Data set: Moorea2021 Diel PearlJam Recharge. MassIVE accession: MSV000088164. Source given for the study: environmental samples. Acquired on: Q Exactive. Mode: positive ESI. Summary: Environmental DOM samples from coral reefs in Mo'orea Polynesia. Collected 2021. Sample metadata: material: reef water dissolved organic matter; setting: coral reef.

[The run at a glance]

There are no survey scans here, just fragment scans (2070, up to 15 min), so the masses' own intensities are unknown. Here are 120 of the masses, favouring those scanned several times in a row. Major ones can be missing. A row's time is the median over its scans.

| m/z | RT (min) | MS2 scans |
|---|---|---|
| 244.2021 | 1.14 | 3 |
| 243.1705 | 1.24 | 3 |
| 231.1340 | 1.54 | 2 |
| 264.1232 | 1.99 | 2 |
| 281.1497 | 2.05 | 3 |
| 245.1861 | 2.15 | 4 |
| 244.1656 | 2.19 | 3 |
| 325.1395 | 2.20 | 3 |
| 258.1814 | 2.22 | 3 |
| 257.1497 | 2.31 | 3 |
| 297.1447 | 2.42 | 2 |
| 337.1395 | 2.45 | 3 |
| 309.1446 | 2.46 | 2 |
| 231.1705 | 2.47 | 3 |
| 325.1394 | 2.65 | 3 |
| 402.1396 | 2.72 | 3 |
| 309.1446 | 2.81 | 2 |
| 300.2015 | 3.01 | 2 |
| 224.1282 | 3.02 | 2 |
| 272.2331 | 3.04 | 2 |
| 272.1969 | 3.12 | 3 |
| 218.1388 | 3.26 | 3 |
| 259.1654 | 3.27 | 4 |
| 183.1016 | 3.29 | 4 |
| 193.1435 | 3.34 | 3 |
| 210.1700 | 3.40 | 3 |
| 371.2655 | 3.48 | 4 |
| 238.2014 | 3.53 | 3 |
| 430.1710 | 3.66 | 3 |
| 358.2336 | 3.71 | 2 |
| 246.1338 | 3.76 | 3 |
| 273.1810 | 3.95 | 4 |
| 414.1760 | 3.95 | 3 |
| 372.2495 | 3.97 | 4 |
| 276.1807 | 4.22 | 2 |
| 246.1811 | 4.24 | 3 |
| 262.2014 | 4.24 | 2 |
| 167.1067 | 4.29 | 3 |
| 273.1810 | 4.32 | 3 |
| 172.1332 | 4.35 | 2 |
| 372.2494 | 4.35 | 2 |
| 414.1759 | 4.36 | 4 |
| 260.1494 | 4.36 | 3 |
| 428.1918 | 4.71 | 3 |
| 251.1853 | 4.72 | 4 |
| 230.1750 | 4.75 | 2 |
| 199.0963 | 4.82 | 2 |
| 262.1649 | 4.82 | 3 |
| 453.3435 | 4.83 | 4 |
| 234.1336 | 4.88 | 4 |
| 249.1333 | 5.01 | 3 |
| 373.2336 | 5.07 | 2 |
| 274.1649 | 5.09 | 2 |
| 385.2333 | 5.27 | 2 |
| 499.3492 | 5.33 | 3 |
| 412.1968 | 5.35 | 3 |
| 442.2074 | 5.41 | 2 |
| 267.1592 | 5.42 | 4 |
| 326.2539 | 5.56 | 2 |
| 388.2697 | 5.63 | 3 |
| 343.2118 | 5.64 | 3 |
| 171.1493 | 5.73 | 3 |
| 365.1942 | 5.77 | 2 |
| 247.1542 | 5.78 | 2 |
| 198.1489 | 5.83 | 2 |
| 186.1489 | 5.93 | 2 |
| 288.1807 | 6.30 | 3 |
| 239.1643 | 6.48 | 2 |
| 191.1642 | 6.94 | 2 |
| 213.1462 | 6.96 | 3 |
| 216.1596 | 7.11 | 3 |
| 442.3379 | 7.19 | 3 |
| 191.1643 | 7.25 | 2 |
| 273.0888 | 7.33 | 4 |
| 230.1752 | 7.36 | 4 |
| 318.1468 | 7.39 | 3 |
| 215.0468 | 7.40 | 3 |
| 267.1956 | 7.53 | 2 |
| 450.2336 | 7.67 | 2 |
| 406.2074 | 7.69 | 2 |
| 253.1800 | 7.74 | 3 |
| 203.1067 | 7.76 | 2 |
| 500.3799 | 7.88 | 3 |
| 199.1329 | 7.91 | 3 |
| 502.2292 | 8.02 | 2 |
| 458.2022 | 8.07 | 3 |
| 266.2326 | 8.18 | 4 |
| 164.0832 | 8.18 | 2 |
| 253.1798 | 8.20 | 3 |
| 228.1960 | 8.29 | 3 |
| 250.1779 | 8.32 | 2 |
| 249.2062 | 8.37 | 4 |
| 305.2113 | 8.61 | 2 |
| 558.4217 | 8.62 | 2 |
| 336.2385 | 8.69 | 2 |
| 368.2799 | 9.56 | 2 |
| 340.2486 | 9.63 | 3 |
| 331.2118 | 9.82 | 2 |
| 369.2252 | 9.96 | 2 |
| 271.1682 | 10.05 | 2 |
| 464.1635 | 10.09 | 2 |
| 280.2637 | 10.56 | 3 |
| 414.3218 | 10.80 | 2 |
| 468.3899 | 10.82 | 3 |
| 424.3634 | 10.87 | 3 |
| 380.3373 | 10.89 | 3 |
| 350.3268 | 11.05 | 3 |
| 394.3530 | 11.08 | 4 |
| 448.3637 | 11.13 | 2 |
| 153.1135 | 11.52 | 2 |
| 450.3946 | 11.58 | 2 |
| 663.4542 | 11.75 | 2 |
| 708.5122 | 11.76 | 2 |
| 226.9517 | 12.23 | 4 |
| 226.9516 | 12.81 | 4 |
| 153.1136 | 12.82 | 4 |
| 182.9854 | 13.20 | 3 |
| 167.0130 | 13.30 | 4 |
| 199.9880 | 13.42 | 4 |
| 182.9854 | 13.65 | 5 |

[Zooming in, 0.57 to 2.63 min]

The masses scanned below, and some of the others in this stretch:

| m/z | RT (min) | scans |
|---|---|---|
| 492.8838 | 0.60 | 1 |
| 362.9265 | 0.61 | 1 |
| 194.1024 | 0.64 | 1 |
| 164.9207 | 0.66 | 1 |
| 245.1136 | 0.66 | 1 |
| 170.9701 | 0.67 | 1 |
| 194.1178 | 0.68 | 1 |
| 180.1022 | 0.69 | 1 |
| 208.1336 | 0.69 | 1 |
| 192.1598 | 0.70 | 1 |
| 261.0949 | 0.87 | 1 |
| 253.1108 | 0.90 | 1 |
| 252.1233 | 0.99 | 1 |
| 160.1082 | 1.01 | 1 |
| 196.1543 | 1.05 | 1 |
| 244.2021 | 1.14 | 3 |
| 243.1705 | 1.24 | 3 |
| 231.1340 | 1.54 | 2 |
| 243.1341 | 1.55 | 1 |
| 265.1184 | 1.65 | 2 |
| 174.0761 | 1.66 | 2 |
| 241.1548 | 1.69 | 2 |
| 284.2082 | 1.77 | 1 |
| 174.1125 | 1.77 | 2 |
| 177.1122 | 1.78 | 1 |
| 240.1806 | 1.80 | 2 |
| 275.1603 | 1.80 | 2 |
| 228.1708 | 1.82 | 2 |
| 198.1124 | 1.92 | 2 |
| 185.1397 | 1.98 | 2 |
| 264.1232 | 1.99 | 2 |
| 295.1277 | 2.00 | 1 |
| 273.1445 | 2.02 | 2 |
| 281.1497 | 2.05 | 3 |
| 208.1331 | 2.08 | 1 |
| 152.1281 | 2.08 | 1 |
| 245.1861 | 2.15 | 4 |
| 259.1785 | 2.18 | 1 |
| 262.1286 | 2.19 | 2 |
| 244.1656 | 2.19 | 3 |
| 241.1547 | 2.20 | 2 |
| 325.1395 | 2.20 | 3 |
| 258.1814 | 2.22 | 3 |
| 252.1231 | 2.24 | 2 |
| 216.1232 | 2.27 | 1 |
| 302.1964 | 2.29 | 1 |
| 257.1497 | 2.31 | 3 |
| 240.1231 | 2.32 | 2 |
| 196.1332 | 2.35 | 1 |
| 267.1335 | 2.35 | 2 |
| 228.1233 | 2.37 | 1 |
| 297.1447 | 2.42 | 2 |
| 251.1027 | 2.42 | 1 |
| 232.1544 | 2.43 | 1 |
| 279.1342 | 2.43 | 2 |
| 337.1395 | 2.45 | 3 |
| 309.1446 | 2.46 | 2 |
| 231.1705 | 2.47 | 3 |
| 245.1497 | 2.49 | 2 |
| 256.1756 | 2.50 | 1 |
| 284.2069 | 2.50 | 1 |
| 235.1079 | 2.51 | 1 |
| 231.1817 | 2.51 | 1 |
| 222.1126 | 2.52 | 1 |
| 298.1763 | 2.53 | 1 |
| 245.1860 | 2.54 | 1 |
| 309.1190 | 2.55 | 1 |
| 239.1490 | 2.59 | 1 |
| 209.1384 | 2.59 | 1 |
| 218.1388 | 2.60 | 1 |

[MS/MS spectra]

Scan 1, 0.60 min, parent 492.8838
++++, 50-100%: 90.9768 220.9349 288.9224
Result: Likely inorganic or metal-containing ion.

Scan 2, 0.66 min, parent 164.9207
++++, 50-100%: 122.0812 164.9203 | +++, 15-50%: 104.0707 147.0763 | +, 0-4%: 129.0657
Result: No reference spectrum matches. No confident formula.

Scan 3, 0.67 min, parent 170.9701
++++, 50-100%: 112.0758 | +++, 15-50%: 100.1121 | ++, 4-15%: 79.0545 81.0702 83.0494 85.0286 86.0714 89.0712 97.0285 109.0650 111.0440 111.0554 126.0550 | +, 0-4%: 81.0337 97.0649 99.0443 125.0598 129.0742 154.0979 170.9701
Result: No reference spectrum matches. No confident formula.

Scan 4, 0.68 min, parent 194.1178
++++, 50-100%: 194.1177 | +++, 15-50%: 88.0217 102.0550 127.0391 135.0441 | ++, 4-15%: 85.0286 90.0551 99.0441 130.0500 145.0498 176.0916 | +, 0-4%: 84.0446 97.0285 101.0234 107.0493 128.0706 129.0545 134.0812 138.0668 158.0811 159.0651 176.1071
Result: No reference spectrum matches. No confident formula. Losses from the precursor: C3H9N to 135.0441. Low-mass fragments fit 128.0706 C6H10NO2+, 107.0493 C7H7O+, 102.0550 C4H8NO2+, 99.0441 C5H7O2+, 97.0285 C5H5O2+, 90.0551 C3H8NO2+, 85.0286 C4H5O2+, 84.0446 C4H6NO+.

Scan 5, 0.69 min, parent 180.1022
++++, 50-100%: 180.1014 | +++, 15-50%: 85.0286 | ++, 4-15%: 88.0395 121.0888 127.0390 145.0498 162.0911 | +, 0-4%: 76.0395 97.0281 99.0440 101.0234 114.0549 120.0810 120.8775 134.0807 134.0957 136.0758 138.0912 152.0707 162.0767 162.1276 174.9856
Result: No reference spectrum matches. No confident formula. Losses from the precursor: H2O to 162.0911. Low-mass fragments fit 162.0911 C10H12NO+, 120.0810 C8H10N+, 114.0549 C5H8NO2+, 99.0440 C5H7O2+, 97.0281 C5H5O2+, 88.0395 C3H6NO2+, 85.0286 C4H5O2+, 76.0395 C2H6NO2+.

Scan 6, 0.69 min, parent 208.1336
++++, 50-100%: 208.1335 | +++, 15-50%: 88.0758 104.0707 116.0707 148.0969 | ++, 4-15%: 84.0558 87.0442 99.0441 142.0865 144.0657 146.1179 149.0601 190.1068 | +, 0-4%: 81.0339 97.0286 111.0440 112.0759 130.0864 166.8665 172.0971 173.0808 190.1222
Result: Best ion formula, uncertain: C12H18NO2+.
Peak formulas, by exact mass:
81.0339 = C5H5O+
87.0442 = C4H7O2+
88.0758 = C4H10NO+
97.0286 = C5H5O2+
99.0441 = C5H7O2+
104.0707 = C4H10NO2+
111.0440 = C6H7O2+ (C6H11N lost)
112.0759 = C6H10NO+ (C6H8O lost)
116.0707 = C5H10NO2+ (C7H8 lost)
130.0864 = C6H12NO2+ (C6H6 lost)
142.0865 = C7H12NO2+ (C5H6 lost)
149.0601 = C9H9O2+ (C3H9N lost)
190.1222 = C12H16NO+ (H2O lost)
208.1335 = C12H18NO2+ (precursor)

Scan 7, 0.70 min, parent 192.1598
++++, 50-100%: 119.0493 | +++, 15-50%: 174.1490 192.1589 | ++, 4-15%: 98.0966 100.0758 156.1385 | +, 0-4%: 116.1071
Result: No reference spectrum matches. No confident formula. Losses from the precursor: H2O to 174.1490. Low-mass fragments fit 174.1490 C9H20NO2+.

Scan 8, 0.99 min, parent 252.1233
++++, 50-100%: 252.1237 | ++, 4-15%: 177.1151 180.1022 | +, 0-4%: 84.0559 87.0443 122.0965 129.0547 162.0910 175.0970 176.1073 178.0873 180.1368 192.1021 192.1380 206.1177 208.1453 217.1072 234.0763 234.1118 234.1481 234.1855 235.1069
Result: C13H18NO4+; most likely C13H17NO4 as [M+H]+. No structure assigned.
Peak formulas, by exact mass:
87.0443 = C4H7O2+
122.0965 = C8H12N+
129.0547 = C6H9O3+
162.0910 = C10H12NO+ (C3H6O3 lost)
175.0970 = C8H15O4+ (C5H3N lost)
176.1073 = C11H14NO+ (C2H4O3 lost)
177.1151 = C11H15NO+•
178.0873 = C10H12NO2+ (C3H6O2 lost)
180.1022 = C10H14NO2+ (C3H4O2 lost)
192.1021 = C11H14NO2+ (C2H4O2 lost)
206.1177 = C12H16NO2+ (CH2O2 lost)
234.1118 = C13H16NO3+ (H2O lost)
252.1237 = C13H18NO4+ (precursor)

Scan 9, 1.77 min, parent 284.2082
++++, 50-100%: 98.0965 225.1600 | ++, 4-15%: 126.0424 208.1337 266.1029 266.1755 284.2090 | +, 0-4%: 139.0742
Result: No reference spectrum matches. No confident formula. Low-mass fragments fit 98.0965 C6H12N+.

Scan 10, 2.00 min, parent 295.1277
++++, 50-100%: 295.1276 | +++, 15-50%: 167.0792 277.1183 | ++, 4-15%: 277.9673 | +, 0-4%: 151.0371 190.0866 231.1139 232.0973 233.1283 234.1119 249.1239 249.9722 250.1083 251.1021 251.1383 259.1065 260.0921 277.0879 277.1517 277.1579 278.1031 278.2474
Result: Best ion formula, uncertain: C12H20N2NaO5+. Another ion of the same compound would help confirm this.

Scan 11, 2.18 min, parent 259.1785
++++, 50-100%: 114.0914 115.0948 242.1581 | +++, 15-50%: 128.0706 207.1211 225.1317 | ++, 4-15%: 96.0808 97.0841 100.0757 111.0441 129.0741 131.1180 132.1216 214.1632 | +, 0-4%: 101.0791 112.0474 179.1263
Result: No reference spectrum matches. No confident formula. Low-mass fragments fit 131.1180 C6H15N2O+, 114.0914 C6H12NO+, 100.0757 C5H10NO+, 96.0808 C6H10N+.

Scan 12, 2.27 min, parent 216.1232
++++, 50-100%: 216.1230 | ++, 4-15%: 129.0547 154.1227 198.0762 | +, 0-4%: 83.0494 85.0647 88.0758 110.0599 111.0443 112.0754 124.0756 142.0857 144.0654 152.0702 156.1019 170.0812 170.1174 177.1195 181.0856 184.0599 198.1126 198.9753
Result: C10H18NO4+; most likely C10H17NO4 as [M+H]+. No structure assigned.
Peak formulas, by exact mass:
83.0494 = C5H7O+
85.0647 = C5H9O+
88.0758 = C4H10NO+
110.0599 = C6H8NO+
111.0443 = C6H7O2+
112.0754 = C6H10NO+
124.0756 = C7H10NO+ (C3H8O3 lost)
129.0547 = C6H9O3+ (C4H9NO lost)
142.0857 = C7H12NO2+ (C3H6O2 lost)
144.0654 = C6H10NO3+ (C4H8O lost)
152.0702 = C8H10NO2+
154.1227 = C9H16NO+ (CH2O3 lost)
156.1019 = C8H14NO2+ (C2H4O2 lost)
170.0812 = C8H12NO3+ (C2H6O lost)
170.1174 = C9H16NO2+ (CH2O2 lost)
181.0856 = C10H13O3+ (H2O + NH3 lost)
198.1126 = C10H16NO3+ (H2O lost)
216.1230 = C10H18NO4+ (precursor)

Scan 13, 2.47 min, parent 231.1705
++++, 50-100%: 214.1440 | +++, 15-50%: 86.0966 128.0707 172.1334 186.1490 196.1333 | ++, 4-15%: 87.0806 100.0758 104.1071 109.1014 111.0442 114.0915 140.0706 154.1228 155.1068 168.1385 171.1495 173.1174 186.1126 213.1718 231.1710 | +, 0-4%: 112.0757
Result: C11H23N2O3+; most likely C11H22N2O3 as [M+H]+. No structure assigned. Class: Fatty Acyls.
Peak formulas, by exact mass:
86.0966 = C5H12N+
87.0806 = C5H11O+
100.0758 = C5H10NO+
104.1071 = C5H14NO+
109.1014 = C8H13+
111.0442 = C6H7O2+
114.0915 = C6H12NO+
128.0707 = C6H10NO2+
154.1228 = C9H16NO+ (C2H7NO2 lost)
155.1068 = C9H15O2+ (C2H8N2O lost)
168.1385 = C10H18NO+ (CH5NO2 lost)
171.1495 = C9H19N2O+ (C2H4O2 lost)
172.1334 = C9H18NO2+ (C2H5NO lost)
173.1174 = C9H17O3+ (C2H6N2 lost)
186.1126 = C9H16NO3+ (C2H7N lost)
186.1490 = C10H20NO2+ (CH3NO lost)
196.1333 = C11H18NO2+ (H2O + NH3 lost)
214.1440 = C11H20NO3+ (NH3 lost)
231.1710 = C11H23N2O3+ (precursor)
Candidates for C11H22N2O3 [M+H]+, with the chance of each:
NC(=O)CCCCC(=O)NCCCCCO (in silico) 0.14
none of these 0.86

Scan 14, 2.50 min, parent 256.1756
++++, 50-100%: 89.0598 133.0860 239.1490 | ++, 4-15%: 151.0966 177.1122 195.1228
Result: Best structure, with high confidence: pentaethylene glycol, OCCOCCOCCOCCOCCO (C10H22O6, [M+NH4]+). Class: Organooxygen compounds.
Peak formulas, by exact mass:
89.0598 = C4H9O2+ (*CCOCCO)
133.0860 = C6H13O3+ (*CCOCCOCCO)
151.0966 = C6H15O4+ (*OCCOCCOCCO)
177.1122 = C8H17O4+ (*CCOCCOCCOCCO)
195.1228 = C8H19O5+ (*OCCOCCOCCOCCO)
239.1490 = C10H23O6+ (NH3 lost)
Candidates for C10H22O6 [M+NH4]+, with the chance of each:
pentaethylene glycol, OCCOCCOCCOCCOCCO 0.91
none of these 0.09

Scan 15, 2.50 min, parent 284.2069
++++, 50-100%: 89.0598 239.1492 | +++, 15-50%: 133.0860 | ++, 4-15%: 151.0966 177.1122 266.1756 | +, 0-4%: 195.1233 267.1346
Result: Tentatively 3,6,9,12,15-Pentaoxaheptadecan-1-ol, CCOCCOCCOCCOCCOCCO (C12H26O6, [M+NH4]+). Class: Organooxygen compounds.
Peak formulas, by exact mass:
89.0598 = C4H9O2+
133.0860 = C6H13O3+
151.0966 = C6H15O4+
239.1492 = C10H23O6+ (C2H7N lost)
Candidates for C12H26O6 [M+NH4]+, with the chance of each:
3,6,9,12,15-Pentaoxaheptadecan-1-ol, CCOCCOCCOCCOCCOCCO 0.54
none of these 0.46

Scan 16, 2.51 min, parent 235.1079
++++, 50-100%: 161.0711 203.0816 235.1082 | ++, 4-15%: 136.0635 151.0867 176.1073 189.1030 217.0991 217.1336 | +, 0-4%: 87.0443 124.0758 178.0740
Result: The ion is C12H15N2O3+.
Peak formulas, by exact mass:
151.0867 = C8H11N2O+ (C4H4O2 lost)
161.0711 = C9H9N2O+ (C3H6O2 lost)
176.1073 = C11H14NO+ (CHNO2 lost)
189.1030 = C11H13N2O+ (CH2O2 lost)
203.0816 = C11H11N2O2+ (CH4O lost)
235.1082 = C12H15N2O3+ (precursor)

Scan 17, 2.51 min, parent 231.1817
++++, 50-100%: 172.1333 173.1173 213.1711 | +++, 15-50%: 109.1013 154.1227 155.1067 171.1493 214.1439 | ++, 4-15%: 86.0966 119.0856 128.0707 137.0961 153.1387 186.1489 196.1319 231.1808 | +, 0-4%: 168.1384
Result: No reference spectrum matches. No confident formula. Losses from the precursor: H2O to 213.1711. Low-mass fragments fit 173.1173 C9H17O3+, 172.1333 C9H18NO2+, 171.1493 C9H19N2O+, 154.1227 C9H16NO+, 153.1387 C9H17N2+, 109.1013 C8H13+, 86.0966 C5H12N+.

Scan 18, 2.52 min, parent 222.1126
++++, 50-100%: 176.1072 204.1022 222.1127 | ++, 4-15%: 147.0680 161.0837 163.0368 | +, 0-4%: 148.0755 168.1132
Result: The ion is C12H16NO3+.
Peak formulas, by exact mass:
147.0680 = C9H9NO+•
148.0755 = C9H10NO+ (C3H6O2 lost)
176.1072 = C11H14NO+ (CH2O2 lost)
204.1022 = C12H14NO2+ (H2O lost)
222.1127 = C12H16NO3+ (precursor)

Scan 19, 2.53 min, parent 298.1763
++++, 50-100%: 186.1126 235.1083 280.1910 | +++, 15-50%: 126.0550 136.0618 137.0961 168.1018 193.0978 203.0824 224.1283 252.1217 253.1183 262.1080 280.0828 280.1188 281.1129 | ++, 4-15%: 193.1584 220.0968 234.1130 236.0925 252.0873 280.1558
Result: Best ion formula, uncertain: C14H24N3O4+.
Peak formulas, by exact mass:
126.0550 = C6H8NO2+
137.0961 = C9H13O+
168.1018 = C9H14NO2+
186.1126 = C9H16NO3+
193.0978 = C10H13N2O2+
193.1584 = C13H21O+
203.0824 = C11H11N2O2+
220.0968 = C12H14NO3+
224.1283 = C12H18NO3+ (C2H6N2O lost)
234.1130 = C13H16NO3+
235.1083 = C12H15N2O3+
253.1183 = C12H17N2O4+ (C2H7N lost)

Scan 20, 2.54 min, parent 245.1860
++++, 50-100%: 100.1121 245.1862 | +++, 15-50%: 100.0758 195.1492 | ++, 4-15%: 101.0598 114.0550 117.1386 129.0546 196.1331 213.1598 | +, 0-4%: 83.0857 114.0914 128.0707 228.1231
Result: C12H25N2O3+; most likely C12H24N2O3 as [M+H]+. No structure assigned. Class: Fatty Acyls.
Peak formulas, by exact mass:
83.0857 = C6H11+
100.0758 = C5H10NO+
100.1121 = C6H14N+
101.0598 = C5H9O2+
114.0550 = C5H8NO2+
114.0914 = C6H12NO+
117.1386 = C6H17N2+
129.0546 = C6H9O3+
195.1492 = C11H19N2O+
196.1331 = C11H18NO2+
213.1598 = C11H21N2O2+ (CH4O lost)
245.1862 = C12H25N2O3+ (precursor)

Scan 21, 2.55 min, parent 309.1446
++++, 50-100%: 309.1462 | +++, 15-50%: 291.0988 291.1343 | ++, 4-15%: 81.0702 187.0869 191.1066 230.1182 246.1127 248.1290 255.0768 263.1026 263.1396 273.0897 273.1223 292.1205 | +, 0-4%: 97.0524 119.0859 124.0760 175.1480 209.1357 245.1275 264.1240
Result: The ion is C15H21N2O5+.
Peak formulas, by exact mass:
81.0702 = C6H9+
119.0859 = C9H11+
124.0760 = C7H10NO+
175.1480 = C13H19+
187.0869 = C11H11N2O+
191.1066 = C12H15O2+
230.1182 = C14H16NO2+ (CH5NO3 lost)
246.1127 = C14H16NO3+ (CH5NO2 lost)
248.1290 = C14H18NO3+ (CH3NO2 lost)
263.1026 = C13H15N2O4+ (C2H6O lost)
263.1396 = C14H19N2O3+ (CH2O2 lost)
264.1240 = C14H18NO4+ (CH3NO lost)
291.1343 = C15H19N2O4+ (H2O lost)
309.1462 = C15H21N2O5+ (precursor)

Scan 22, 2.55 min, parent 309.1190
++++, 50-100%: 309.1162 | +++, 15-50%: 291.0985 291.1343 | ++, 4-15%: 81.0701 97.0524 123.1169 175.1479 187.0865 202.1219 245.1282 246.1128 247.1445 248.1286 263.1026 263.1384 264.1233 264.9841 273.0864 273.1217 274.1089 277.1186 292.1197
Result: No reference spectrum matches. No confident formula. Low-mass fragments fit 81.0701 C6H9+.

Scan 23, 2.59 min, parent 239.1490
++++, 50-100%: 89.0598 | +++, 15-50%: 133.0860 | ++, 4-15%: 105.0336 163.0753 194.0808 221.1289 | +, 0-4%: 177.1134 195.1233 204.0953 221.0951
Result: Tentatively pentaethylene glycol, OCCOCCOCCOCCOCCO (C10H22O6, [M+H]+). Class: Organooxygen compounds.
Peak formulas, by exact mass:
89.0598 = C4H9O2+
105.0336 = C7H5O+
133.0860 = C6H13O3+
Candidates for C10H22O6 [M+H]+, with the chance of each:
pentaethylene glycol, OCCOCCOCCOCCOCCO 0.68
none of these 0.32

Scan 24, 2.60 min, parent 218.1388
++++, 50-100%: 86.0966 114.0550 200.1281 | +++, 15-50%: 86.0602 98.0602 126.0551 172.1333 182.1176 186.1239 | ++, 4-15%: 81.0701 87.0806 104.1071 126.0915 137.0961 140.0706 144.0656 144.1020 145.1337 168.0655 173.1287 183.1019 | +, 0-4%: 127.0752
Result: The ion is C10H20NO4+.
Peak formulas, by exact mass:
81.0701 = C6H9+
86.0602 = C4H8NO+
86.0966 = C5H12N+
87.0806 = C5H11O+
98.0602 = C5H8NO+
104.1071 = C5H14NO+
114.0550 = C5H8NO2+
126.0915 = C7H12NO+ (C3H8O3 lost)
137.0961 = C9H13O+
140.0706 = C7H10NO2+
144.0656 = C6H10NO3+ (C4H10O lost)
144.1020 = C7H14NO2+ (C3H6O2 lost)
172.1333 = C9H18NO2+ (CH2O2 lost)
182.1176 = C10H16NO2+ (2 H2O lost)
183.1019 = C10H15O3+ (H2O + NH3 lost)
200.1281 = C10H18NO3+ (H2O lost)

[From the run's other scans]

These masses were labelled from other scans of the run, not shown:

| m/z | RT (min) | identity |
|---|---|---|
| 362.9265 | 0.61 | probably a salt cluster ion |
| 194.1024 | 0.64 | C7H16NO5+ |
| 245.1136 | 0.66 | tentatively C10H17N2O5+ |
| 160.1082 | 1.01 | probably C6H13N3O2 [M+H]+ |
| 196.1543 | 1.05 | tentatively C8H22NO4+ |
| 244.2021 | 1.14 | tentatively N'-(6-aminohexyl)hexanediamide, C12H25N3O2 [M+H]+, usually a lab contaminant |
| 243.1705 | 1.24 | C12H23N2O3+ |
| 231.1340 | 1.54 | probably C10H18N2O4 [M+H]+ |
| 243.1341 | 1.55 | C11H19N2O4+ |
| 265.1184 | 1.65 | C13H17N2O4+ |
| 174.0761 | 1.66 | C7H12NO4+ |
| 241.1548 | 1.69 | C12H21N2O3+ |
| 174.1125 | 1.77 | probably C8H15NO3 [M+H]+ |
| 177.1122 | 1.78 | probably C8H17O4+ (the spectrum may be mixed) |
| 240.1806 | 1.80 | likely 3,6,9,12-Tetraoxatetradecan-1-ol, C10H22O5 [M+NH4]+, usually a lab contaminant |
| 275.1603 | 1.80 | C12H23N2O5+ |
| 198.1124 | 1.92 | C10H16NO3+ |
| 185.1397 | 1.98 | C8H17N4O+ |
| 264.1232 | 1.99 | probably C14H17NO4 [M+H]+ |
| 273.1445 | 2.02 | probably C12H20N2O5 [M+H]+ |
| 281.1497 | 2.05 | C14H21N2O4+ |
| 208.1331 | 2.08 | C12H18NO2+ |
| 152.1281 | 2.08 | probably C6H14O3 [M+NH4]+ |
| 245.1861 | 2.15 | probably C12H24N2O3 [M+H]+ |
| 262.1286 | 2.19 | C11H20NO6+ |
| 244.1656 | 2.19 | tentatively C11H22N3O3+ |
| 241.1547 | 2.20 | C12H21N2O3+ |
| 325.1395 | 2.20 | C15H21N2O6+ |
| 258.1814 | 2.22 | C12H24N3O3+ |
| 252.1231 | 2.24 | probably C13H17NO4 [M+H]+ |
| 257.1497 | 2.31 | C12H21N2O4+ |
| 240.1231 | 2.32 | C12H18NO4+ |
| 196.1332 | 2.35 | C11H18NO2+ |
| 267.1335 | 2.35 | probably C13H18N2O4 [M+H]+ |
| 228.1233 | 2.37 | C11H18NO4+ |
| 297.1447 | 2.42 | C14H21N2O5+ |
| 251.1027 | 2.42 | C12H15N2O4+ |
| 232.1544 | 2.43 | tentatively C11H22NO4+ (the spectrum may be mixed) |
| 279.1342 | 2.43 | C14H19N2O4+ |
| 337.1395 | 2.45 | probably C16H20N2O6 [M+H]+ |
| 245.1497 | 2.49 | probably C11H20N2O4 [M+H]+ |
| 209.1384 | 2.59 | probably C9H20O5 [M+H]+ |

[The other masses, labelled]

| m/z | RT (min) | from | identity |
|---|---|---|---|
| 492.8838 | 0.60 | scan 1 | probably an inorganic or metal-containing ion |
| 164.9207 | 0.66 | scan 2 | unknown |
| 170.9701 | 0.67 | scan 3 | unknown |
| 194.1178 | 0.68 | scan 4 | unknown |
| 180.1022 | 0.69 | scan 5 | unknown |
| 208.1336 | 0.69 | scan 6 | tentatively C12H18NO2+ |
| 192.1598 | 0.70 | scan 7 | unknown |
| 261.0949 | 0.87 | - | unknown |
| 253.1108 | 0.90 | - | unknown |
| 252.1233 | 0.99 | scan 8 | probably C13H17NO4 [M+H]+ |
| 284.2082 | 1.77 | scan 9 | unknown |
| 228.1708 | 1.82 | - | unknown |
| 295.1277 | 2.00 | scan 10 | tentatively C12H20N2NaO5+ |
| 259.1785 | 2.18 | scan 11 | unknown |
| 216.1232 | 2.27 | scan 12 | probably C10H17NO4 [M+H]+ |
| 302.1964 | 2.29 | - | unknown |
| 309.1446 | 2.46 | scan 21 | C15H21N2O5+ |
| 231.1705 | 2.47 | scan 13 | probably C11H22N2O3 [M+H]+ |
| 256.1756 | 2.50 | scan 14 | pentaethylene glycol, C10H22O6 [M+NH4]+, usually a lab contaminant |
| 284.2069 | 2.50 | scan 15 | tentatively 3,6,9,12,15-Pentaoxaheptadecan-1-ol, C12H26O6 [M+NH4]+, usually a lab contaminant |
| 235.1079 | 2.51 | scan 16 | C12H15N2O3+ |
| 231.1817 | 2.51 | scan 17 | unknown |
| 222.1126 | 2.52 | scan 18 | C12H16NO3+ |
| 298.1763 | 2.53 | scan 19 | tentatively C14H24N3O4+ |
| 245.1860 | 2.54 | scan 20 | probably C12H24N2O3 [M+H]+ |
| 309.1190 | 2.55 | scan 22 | unknown |
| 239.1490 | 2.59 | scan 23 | tentatively pentaethylene glycol, C10H22O6 [M+H]+, usually a lab contaminant |
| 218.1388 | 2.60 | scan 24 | C10H20NO4+ |